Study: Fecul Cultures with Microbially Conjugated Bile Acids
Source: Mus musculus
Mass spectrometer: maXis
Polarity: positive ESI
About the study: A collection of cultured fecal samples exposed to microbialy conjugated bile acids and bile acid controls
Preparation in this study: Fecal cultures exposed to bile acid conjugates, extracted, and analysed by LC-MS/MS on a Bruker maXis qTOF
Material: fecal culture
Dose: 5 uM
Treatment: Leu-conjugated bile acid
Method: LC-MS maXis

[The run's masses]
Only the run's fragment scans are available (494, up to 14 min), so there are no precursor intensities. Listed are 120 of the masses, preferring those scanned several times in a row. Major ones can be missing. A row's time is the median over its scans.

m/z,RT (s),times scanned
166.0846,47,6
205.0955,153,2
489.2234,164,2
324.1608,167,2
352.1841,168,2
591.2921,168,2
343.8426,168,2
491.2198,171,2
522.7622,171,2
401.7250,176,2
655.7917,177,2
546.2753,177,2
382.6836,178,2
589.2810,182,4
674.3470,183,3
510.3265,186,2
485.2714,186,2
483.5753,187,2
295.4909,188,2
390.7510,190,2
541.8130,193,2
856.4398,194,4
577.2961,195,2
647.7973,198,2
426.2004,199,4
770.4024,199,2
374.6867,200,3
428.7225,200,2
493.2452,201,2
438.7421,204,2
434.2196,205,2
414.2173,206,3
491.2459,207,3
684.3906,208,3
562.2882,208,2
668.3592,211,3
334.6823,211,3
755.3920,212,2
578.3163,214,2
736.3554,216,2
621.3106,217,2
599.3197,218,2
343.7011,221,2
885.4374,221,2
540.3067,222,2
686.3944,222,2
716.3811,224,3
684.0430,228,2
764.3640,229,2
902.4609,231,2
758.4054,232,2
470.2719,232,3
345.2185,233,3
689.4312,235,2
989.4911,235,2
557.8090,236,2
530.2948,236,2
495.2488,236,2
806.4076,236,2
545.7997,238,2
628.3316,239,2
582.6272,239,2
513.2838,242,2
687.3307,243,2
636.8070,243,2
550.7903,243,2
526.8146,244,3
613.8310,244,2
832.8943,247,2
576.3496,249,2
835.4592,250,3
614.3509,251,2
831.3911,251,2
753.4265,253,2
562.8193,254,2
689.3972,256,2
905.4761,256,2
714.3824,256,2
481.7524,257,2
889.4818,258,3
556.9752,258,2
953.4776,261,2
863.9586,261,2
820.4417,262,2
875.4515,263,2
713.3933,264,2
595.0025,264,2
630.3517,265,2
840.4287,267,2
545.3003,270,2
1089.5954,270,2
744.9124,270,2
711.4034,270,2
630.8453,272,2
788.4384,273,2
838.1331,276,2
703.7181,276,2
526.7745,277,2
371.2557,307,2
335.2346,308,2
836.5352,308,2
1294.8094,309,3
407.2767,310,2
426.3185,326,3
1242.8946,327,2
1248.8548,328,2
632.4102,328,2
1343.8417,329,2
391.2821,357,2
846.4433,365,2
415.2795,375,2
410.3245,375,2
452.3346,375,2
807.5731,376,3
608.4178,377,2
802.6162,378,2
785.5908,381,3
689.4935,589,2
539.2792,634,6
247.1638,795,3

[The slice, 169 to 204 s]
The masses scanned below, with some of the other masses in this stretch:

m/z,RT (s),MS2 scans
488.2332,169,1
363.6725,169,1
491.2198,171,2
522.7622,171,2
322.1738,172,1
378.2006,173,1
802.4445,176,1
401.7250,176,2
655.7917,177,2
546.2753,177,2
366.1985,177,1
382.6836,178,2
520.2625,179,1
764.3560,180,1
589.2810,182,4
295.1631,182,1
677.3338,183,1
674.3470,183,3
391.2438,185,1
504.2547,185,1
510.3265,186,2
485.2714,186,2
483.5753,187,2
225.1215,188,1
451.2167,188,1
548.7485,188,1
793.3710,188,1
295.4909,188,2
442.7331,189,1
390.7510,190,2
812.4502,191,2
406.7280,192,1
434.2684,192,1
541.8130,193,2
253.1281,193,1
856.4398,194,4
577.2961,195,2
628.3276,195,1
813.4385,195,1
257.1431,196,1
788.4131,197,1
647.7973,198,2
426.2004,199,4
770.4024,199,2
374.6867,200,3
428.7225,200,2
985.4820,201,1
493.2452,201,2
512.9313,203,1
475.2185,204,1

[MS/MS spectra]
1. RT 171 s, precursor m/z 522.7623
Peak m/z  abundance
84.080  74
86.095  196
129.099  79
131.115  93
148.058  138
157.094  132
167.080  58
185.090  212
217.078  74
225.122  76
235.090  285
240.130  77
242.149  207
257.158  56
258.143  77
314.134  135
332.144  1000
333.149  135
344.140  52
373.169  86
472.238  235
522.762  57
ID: Low-mass fragments fit 86.095 C5H12N+, 84.080 C5H10N+. Possible markers: 86.095 (leucine or isoleucine immonium). No confident formula. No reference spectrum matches.

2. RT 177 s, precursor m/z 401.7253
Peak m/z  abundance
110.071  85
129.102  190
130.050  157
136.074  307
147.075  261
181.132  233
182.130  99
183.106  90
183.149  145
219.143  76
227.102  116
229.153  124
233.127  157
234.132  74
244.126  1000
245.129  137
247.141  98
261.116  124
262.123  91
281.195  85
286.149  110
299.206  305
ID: Low-mass fragments fit 129.102 C6H13N2O+. No confident formula. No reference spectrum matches.

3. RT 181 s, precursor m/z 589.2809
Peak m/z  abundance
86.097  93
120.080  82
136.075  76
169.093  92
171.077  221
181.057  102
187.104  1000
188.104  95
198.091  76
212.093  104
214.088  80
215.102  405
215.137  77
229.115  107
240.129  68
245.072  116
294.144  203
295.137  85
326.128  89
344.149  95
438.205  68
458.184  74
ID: Likely formula C24H40N6O11 ([M+H]+, ion C24H41N6O11+). This scan alone may not settle the call. Confidence 0.91.
Structure candidates for C24H40N6O11 [M+H]+, most likely first:
  7% CC(C)CC(NC(=O)C(CC(N)=O)NC(=O)C(CCC(=O)O)NC(=O)C(NC(=O)C(N)CC(=O)O)C(C)C)C(=O)O (in silico)
  4% CCC(C)C(NC(=O)C(CC(N)=O)NC(=O)C(CCC(=O)O)NC(=O)C(NC(=O)C(N)CC(=O)O)C(C)C)C(=O)O (in silico)
  89% something else
Peak formulas, by exact mass:
  86.097: C5H12N+
  120.080: C8H10N+
  136.075: C8H10NO+
  198.091: C13H12NO+
  215.137: C10H19N2O3+
  240.129: C6H18N5O5+
  245.072: C4H13N4O8+
  326.128: C9H20N5O8+
  344.149: C12H26NO10+

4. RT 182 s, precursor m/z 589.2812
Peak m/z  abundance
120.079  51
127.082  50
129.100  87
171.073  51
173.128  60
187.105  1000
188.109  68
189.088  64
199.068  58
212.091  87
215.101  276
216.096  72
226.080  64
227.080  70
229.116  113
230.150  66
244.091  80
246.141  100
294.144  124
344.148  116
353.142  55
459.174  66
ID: Likely formula C24H40N6O11 ([M+H]+, ion C24H41N6O11+). This scan alone may not settle the call. Confidence 0.89.
Structure candidates for C24H40N6O11 [M+H]+, most likely first:
  6% CC(C)CC(NC(=O)C(CC(N)=O)NC(=O)C(CCC(=O)O)NC(=O)C(NC(=O)C(N)CC(=O)O)C(C)C)C(=O)O (in silico)
  4% CCC(C)C(NC(=O)C(CC(N)=O)NC(=O)C(CCC(=O)O)NC(=O)C(NC(=O)C(N)CC(=O)O)C(C)C)C(=O)O (in silico)
  90% something else
Peak formulas, by exact mass:
  120.079: C8H10N+
  173.128: C8H17N2O2+
  187.105: C8H15N2O3+
  216.096: C8H14N3O4+
  226.080: C9H12N3O4+
  227.080: C13H11N2O2+
  244.091: C9H14N3O5+

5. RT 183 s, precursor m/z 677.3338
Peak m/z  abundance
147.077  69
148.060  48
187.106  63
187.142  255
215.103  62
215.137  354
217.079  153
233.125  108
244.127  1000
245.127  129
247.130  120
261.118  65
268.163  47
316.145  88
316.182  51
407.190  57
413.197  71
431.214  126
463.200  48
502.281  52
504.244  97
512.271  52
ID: Likely formula C28H48N6O13 ([M+H]+, ion C28H49N6O13+). Confidence 0.91. Class: Carboxylic acids and derivatives.
Peak formulas, by exact mass:
  187.106: C8H15N2O3+
  187.142: C9H19N2O2+
  215.137: C10H19N2O3+
  217.079: C8H13N2O5+
  244.127: C10H18N3O4+
  245.127: C14H17N2O2+
  261.118: C9H17N4O5+
  268.163: C13H22N3O3+
  431.214: C18H31N4O8+
  463.200: C18H31N4O10+

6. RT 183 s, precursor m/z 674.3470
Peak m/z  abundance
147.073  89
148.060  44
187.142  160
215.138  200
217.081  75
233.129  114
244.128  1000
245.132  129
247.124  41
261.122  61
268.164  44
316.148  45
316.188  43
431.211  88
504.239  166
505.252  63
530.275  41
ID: Likely formula C32H47N7O9 ([M+H]+, ion C32H48N7O9+). Confidence 0.78.
Structure candidates for C32H47N7O9 [M+H]+, most likely first:
  15% CC(N)C(=O)NC(C(=O)N1CCCC1C(=O)NC(Cc1ccc(O)cc1)C(=O)N1CCCC1C(=O)NC(CCC(N)=O)C(=O)O)C(C)C
  85% something else
Peak formulas, by exact mass:
  187.142: C9H19N2O2+
  215.138: C10H19N2O3+
  261.122: C14H17N2O3+
  268.164: C13H22N3O3+

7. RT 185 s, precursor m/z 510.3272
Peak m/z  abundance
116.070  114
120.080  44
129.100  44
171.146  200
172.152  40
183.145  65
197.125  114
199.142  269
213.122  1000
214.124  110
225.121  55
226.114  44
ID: [M+H]+ of C25H43N5O6; probably CC(C)C(N)C(=O)NC(C(=O)NC(C(=O)N1CCCC1C(=O)N1CCCC1C(=O)O)C(C)C)C(C)C or a near isomer. Confidence 0.74. Class: Polypeptides.
Peak formulas, by exact mass:
  116.070: C5H10NO2+
  120.080: C8H10N+
  199.142: C10H19N2O2+
  213.122: C10H17N2O3+
  225.121: C11H17N2O3+

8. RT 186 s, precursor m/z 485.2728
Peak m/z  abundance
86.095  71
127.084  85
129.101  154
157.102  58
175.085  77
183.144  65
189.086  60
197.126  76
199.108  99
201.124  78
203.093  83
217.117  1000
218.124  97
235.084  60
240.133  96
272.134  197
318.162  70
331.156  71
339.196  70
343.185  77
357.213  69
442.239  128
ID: Low-mass fragments fit 86.095 C5H12N+. No confident formula. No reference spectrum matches.

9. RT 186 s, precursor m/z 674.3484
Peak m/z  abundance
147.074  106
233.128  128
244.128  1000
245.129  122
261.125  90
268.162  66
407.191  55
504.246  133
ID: Tentatively CC(N)C(=O)NC(C(=O)N1CCCC1C(=O)NC(Cc1ccc(O)cc1)C(=O)N1CCCC1C(=O)NC(CCC(N)=O)C(=O)O)C(C)C or a related isomer (C32H47N7O9, [M+H]+). Confidence 0.50.
Peak formulas, by exact mass:
  147.074: C5H11N2O3+
  233.128: C13H17N2O2+
  261.125: C19H17O+
  268.162: C13H22N3O3+
  504.246: C29H34N3O5+

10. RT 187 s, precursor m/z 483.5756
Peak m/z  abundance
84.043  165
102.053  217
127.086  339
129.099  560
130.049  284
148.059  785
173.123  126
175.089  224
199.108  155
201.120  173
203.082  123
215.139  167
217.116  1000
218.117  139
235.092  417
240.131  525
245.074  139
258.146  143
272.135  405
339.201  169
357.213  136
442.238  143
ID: Low-mass fragments fit 102.053 C4H8NO2+. No confident formula. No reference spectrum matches.

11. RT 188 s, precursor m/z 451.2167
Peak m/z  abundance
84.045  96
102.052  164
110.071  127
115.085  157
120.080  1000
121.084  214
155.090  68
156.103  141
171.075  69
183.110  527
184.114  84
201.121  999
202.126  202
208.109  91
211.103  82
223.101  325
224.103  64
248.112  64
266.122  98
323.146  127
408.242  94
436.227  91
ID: Likely formula C21H30N4O7 ([M+H]+, ion C21H31N4O7+). Confidence 0.96. Class: Polypeptides.
Structure candidates for C21H30N4O7 [M+H]+, most likely first:
  20% CC(C)C(NC(=O)C(N)CCC(=O)O)C(=O)NC(Cc1ccccc1)C(=O)NCC(=O)O (in silico)
  80% something else
Peak formulas, by exact mass:
  110.071: C5H8N3+
  115.085: C5H11N2O+
  120.080: C8H10N+
  155.090: C6H11N4O+
  171.075: C7H11N2O3+
  183.110: C9H15N2O2+
  201.121: C9H17N2O3+
  208.109: C15H14N+
  211.103: C5H15N4O5+
  223.101: C6H15N4O5+
  248.112: C10H18NO6+
  266.122: C10H20NO7+

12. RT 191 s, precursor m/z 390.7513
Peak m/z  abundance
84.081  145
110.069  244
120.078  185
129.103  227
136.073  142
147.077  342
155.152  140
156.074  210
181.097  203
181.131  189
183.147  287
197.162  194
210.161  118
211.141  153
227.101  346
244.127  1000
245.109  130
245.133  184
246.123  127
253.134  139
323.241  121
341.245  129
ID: Low-mass fragments fit 155.152 C9H19N2+, 84.081 C5H10N+. No confident formula. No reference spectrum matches.

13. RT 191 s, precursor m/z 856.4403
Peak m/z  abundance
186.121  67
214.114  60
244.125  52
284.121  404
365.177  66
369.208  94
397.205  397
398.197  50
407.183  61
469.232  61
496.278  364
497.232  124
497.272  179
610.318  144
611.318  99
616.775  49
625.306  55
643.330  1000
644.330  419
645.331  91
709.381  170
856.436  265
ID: Likely formula C37H61N9O14 ([M+H]+, ion C37H62N9O14+). Confidence 0.81. Class: Carboxylic acids and derivatives.
Structure candidates for C37H61N9O14 [M+H]+, most likely first:
  7% CCC(C)C(NC(=O)C(CCC(=O)O)NC(=O)CNC(=O)C1CCCN1C(=O)C(NC(=O)C(N)CC(N)=O)C(C)C)C(=O)NC(C(=O)NC(CCC(=O)O)C(=O)O)C(C)C (in silico)
  4% CC(C)CC(NC(=O)C(CCC(=O)O)NC(=O)CNC(=O)C1CCCN1C(=O)C(NC(=O)C(N)CC(N)=O)C(C)C)C(=O)NC(C(=O)NC(CCC(=O)O)C(=O)O)C(C)C (in silico)
  89% something else

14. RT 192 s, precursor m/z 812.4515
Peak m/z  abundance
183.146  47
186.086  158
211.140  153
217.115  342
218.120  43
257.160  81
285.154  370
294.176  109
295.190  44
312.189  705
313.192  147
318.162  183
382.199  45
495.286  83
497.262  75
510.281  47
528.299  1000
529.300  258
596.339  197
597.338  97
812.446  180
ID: Likely formula C36H61N9O12 ([M+H]+, ion C36H62N9O12+). Confidence 0.79.
Peak formulas, by exact mass:
  186.086: C7H12N3O3+
  812.446: precursor

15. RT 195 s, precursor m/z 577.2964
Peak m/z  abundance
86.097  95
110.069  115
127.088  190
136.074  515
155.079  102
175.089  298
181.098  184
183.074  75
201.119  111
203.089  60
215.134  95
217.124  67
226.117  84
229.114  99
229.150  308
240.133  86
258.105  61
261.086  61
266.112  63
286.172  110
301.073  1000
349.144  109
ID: Likely formula C27H40N6O8 ([M+H]+, ion C27H41N6O8+). Confidence 0.84. Class: Polypeptides. This scan alone may not settle the call.
Peak formulas, by exact mass:
  86.097: C5H12N+
  110.069: C5H8N3+
  136.074: C8H10NO+
  155.079: C7H11N2O2+
  181.098: C14H13+
  183.074: C8H11N2O3+
  226.117: C10H16N3O3+
  229.114: C5H17N4O6+
  240.133: C11H18N3O3+
  258.105: C10H16N3O5+
  266.112: C12H16N3O4+
  349.144: C11H21N6O7+

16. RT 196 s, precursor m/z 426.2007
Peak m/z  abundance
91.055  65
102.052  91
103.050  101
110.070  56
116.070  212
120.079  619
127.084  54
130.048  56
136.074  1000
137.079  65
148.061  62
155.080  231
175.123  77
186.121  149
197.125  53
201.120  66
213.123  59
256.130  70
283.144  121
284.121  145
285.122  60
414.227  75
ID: Tentatively Phe-Tyr-Pro, NC(Cc1ccccc1)C(=O)NC(Cc1ccc(O)cc1)C(=O)N1CCCC1C(=O)O or a related isomer (C23H27N3O5, [M+H]+). Confidence 0.58. Class: Carboxylic acids and derivatives.
Peak formulas, by exact mass:
  103.050: C3H7N2O2+
  110.070: C5H8N3+
  116.070: C5H10NO2+
  120.079: C8H10N+
  127.084: C6H11N2O+
  130.048: C5H8NO3+
  136.074: C8H10NO+
  155.080: C7H11N2O2+
  175.123: C11H15N2+
  186.121: C8H16N3O2+
  201.120: C9H17N2O3+
  213.123: C10H17N2O3+
  256.130: C16H18NO2+
  284.121: C12H18N3O5+

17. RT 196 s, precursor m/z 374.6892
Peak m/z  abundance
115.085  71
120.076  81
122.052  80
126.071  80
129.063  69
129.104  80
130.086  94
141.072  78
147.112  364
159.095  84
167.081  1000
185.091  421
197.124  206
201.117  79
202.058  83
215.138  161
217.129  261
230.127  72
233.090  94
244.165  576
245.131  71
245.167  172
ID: Low-mass fragments fit 130.086 C6H12NO2+, 115.085 C5H11N2O+. No confident formula. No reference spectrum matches.

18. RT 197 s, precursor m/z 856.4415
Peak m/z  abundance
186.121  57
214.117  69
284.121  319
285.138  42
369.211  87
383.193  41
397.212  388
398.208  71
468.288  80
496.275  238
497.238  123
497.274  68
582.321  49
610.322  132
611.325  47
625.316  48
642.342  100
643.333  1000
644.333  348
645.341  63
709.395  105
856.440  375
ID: Likely formula C37H61N9O14 ([M+H]+, ion C37H62N9O14+). Confidence 0.81. Class: Carboxylic acids and derivatives.
Structure candidates for C37H61N9O14 [M+H]+, most likely first:
  7% CCC(C)C(NC(=O)C(CCC(=O)O)NC(=O)CNC(=O)C1CCCN1C(=O)C(NC(=O)C(N)CC(N)=O)C(C)C)C(=O)NC(C(=O)NC(CCC(=O)O)C(=O)O)C(C)C (in silico)
  4% CC(C)CC(NC(=O)C(CCC(=O)O)NC(=O)CNC(=O)C1CCCN1C(=O)C(NC(=O)C(N)CC(N)=O)C(C)C)C(=O)NC(C(=O)NC(CCC(=O)O)C(=O)O)C(C)C (in silico)
  89% something else
Peak formulas, by exact mass:
  214.117: C9H16N3O3+
  856.440: precursor

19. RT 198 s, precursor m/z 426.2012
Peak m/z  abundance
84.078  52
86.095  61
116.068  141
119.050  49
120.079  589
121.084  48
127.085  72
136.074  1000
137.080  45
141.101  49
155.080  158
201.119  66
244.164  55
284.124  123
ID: Tentatively Phe-Tyr-Pro, NC(Cc1ccccc1)C(=O)NC(Cc1ccc(O)cc1)C(=O)N1CCCC1C(=O)O or a related isomer (C23H27N3O5, [M+H]+). Confidence 0.59. Class: Carboxylic acids and derivatives.
Peak formulas, by exact mass:
  86.095: C5H12N+
  116.068: C5H10NO2+
  120.079: C8H10N+
  127.085: C6H11N2O+
  136.074: C8H10NO+
  141.101: C7H13N2O+
  155.080: C7H11N2O2+
  244.164: C11H22N3O3+

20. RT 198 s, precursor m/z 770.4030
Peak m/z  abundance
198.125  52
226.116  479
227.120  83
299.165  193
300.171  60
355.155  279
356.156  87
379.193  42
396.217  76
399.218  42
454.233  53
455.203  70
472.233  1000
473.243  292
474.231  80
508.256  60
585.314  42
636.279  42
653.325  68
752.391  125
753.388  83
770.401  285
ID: Tentative composition C33H56N9O12+. Confidence 0.65.
Peak formulas, by exact mass:
  198.125: C14H16N+
  636.279: C29H42N5O11+
  752.391: C33H54N9O11+ (loss of H2O)
  770.401: precursor

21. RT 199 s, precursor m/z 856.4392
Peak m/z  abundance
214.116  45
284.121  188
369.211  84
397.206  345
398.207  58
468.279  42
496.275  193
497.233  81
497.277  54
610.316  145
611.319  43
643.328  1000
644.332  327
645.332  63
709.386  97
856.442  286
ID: Likely formula C37H61N9O14 ([M+H]+, ion C37H62N9O14+). Confidence 0.85. Class: Carboxylic acids and derivatives.
Structure candidates for C37H61N9O14 [M+H]+, most likely first:
  7% CCC(C)C(NC(=O)C(CCC(=O)O)NC(=O)CNC(=O)C1CCCN1C(=O)C(NC(=O)C(N)CC(N)=O)C(C)C)C(=O)NC(C(=O)NC(CCC(=O)O)C(=O)O)C(C)C (in silico)
  4% CC(C)CC(NC(=O)C(CCC(=O)O)NC(=O)CNC(=O)C1CCCN1C(=O)C(NC(=O)C(N)CC(N)=O)C(C)C)C(=O)NC(C(=O)NC(CCC(=O)O)C(=O)O)C(C)C (in silico)
  89% something else

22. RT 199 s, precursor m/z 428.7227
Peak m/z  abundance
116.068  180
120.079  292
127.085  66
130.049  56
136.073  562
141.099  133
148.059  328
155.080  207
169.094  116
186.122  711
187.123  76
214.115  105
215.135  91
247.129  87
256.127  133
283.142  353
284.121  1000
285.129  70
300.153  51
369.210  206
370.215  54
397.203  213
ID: Low-mass fragments fit 130.049 C5H8NO3+, 116.068 C5H10NO2+. No confident formula. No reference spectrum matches.

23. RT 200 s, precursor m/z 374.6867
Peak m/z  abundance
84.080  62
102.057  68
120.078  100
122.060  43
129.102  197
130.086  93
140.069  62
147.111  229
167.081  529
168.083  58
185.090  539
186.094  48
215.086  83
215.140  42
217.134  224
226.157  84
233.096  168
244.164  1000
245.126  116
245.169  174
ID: Low-mass fragments fit 130.086 C6H12NO2+, 84.080 C5H10N+. No confident formula. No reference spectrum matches.

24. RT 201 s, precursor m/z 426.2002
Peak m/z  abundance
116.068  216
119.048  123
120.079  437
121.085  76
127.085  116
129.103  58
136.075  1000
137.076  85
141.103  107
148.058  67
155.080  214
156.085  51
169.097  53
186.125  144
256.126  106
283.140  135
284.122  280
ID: Tentatively Phe-Tyr-Pro, NC(Cc1ccccc1)C(=O)NC(Cc1ccc(O)cc1)C(=O)N1CCCC1C(=O)O or a related isomer (C23H27N3O5, [M+H]+). Confidence 0.60. Class: Carboxylic acids and derivatives.
Peak formulas, by exact mass:
  116.068: C5H10NO2+
  119.048: C8H7O+
  120.079: C8H10N+
  127.085: C6H11N2O+
  136.075: C8H10NO+
  148.058: C5H10NO4+
  155.080: C7H11N2O2+
  169.097: C8H13N2O2+
  186.125: C13H16N+
  256.126: C11H18N3O4+
  283.140: C17H19N2O2+
  284.122: C12H18N3O5+

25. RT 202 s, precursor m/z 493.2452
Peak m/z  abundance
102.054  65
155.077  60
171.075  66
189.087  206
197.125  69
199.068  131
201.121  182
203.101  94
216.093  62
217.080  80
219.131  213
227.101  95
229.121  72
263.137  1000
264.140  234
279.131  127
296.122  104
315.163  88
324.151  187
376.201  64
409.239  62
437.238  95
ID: Low-mass fragments fit 102.054 C4H8NO2+. No confident formula. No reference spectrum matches.

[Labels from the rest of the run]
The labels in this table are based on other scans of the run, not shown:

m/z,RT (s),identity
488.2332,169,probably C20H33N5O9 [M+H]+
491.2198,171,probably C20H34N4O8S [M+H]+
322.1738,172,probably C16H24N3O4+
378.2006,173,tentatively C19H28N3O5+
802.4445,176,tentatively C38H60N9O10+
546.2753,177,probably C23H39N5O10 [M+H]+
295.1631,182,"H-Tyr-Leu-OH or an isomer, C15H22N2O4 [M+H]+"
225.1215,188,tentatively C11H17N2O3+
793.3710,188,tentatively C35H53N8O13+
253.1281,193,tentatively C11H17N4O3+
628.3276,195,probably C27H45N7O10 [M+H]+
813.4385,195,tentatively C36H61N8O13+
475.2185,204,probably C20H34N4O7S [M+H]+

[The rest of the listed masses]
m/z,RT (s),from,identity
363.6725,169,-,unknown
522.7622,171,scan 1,unknown
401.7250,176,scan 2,unknown
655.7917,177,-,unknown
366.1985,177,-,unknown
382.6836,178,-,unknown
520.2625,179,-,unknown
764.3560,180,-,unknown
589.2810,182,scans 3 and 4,probably C24H40N6O11 [M+H]+
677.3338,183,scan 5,probably C28H48N6O13 [M+H]+
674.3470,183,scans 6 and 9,"tentatively CC(N)C(=O)NC(C(=O)N1CCCC1C(=O)NC(Cc1ccc(O)cc1)C(=O)N1CCCC1C(=O)NC(CCC(N)=O)C(=O)O)C(C)C or an isomer, C32H47N7O9 [M+H]+"
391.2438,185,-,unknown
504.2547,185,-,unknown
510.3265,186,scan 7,"likely CC(C)C(N)C(=O)NC(C(=O)NC(C(=O)N1CCCC1C(=O)N1CCCC1C(=O)O)C(C)C)C(C)C or an isomer, C25H43N5O6 [M+H]+"
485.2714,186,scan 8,unknown
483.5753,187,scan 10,unknown
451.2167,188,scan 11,probably C21H30N4O7 [M+H]+
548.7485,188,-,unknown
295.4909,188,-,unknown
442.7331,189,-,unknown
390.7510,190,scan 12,unknown
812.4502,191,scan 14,probably C36H61N9O12 [M+H]+
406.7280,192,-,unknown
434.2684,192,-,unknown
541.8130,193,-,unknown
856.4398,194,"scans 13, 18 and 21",probably C37H61N9O14 [M+H]+
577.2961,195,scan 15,probably C27H40N6O8 [M+H]+
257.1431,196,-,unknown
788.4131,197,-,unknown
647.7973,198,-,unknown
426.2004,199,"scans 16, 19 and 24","tentatively Phe-Tyr-Pro or an isomer, C23H27N3O5 [M+H]+"
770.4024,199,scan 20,tentatively C33H56N9O12+
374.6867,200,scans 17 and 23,unknown
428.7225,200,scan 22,unknown
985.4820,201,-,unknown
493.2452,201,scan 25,unknown
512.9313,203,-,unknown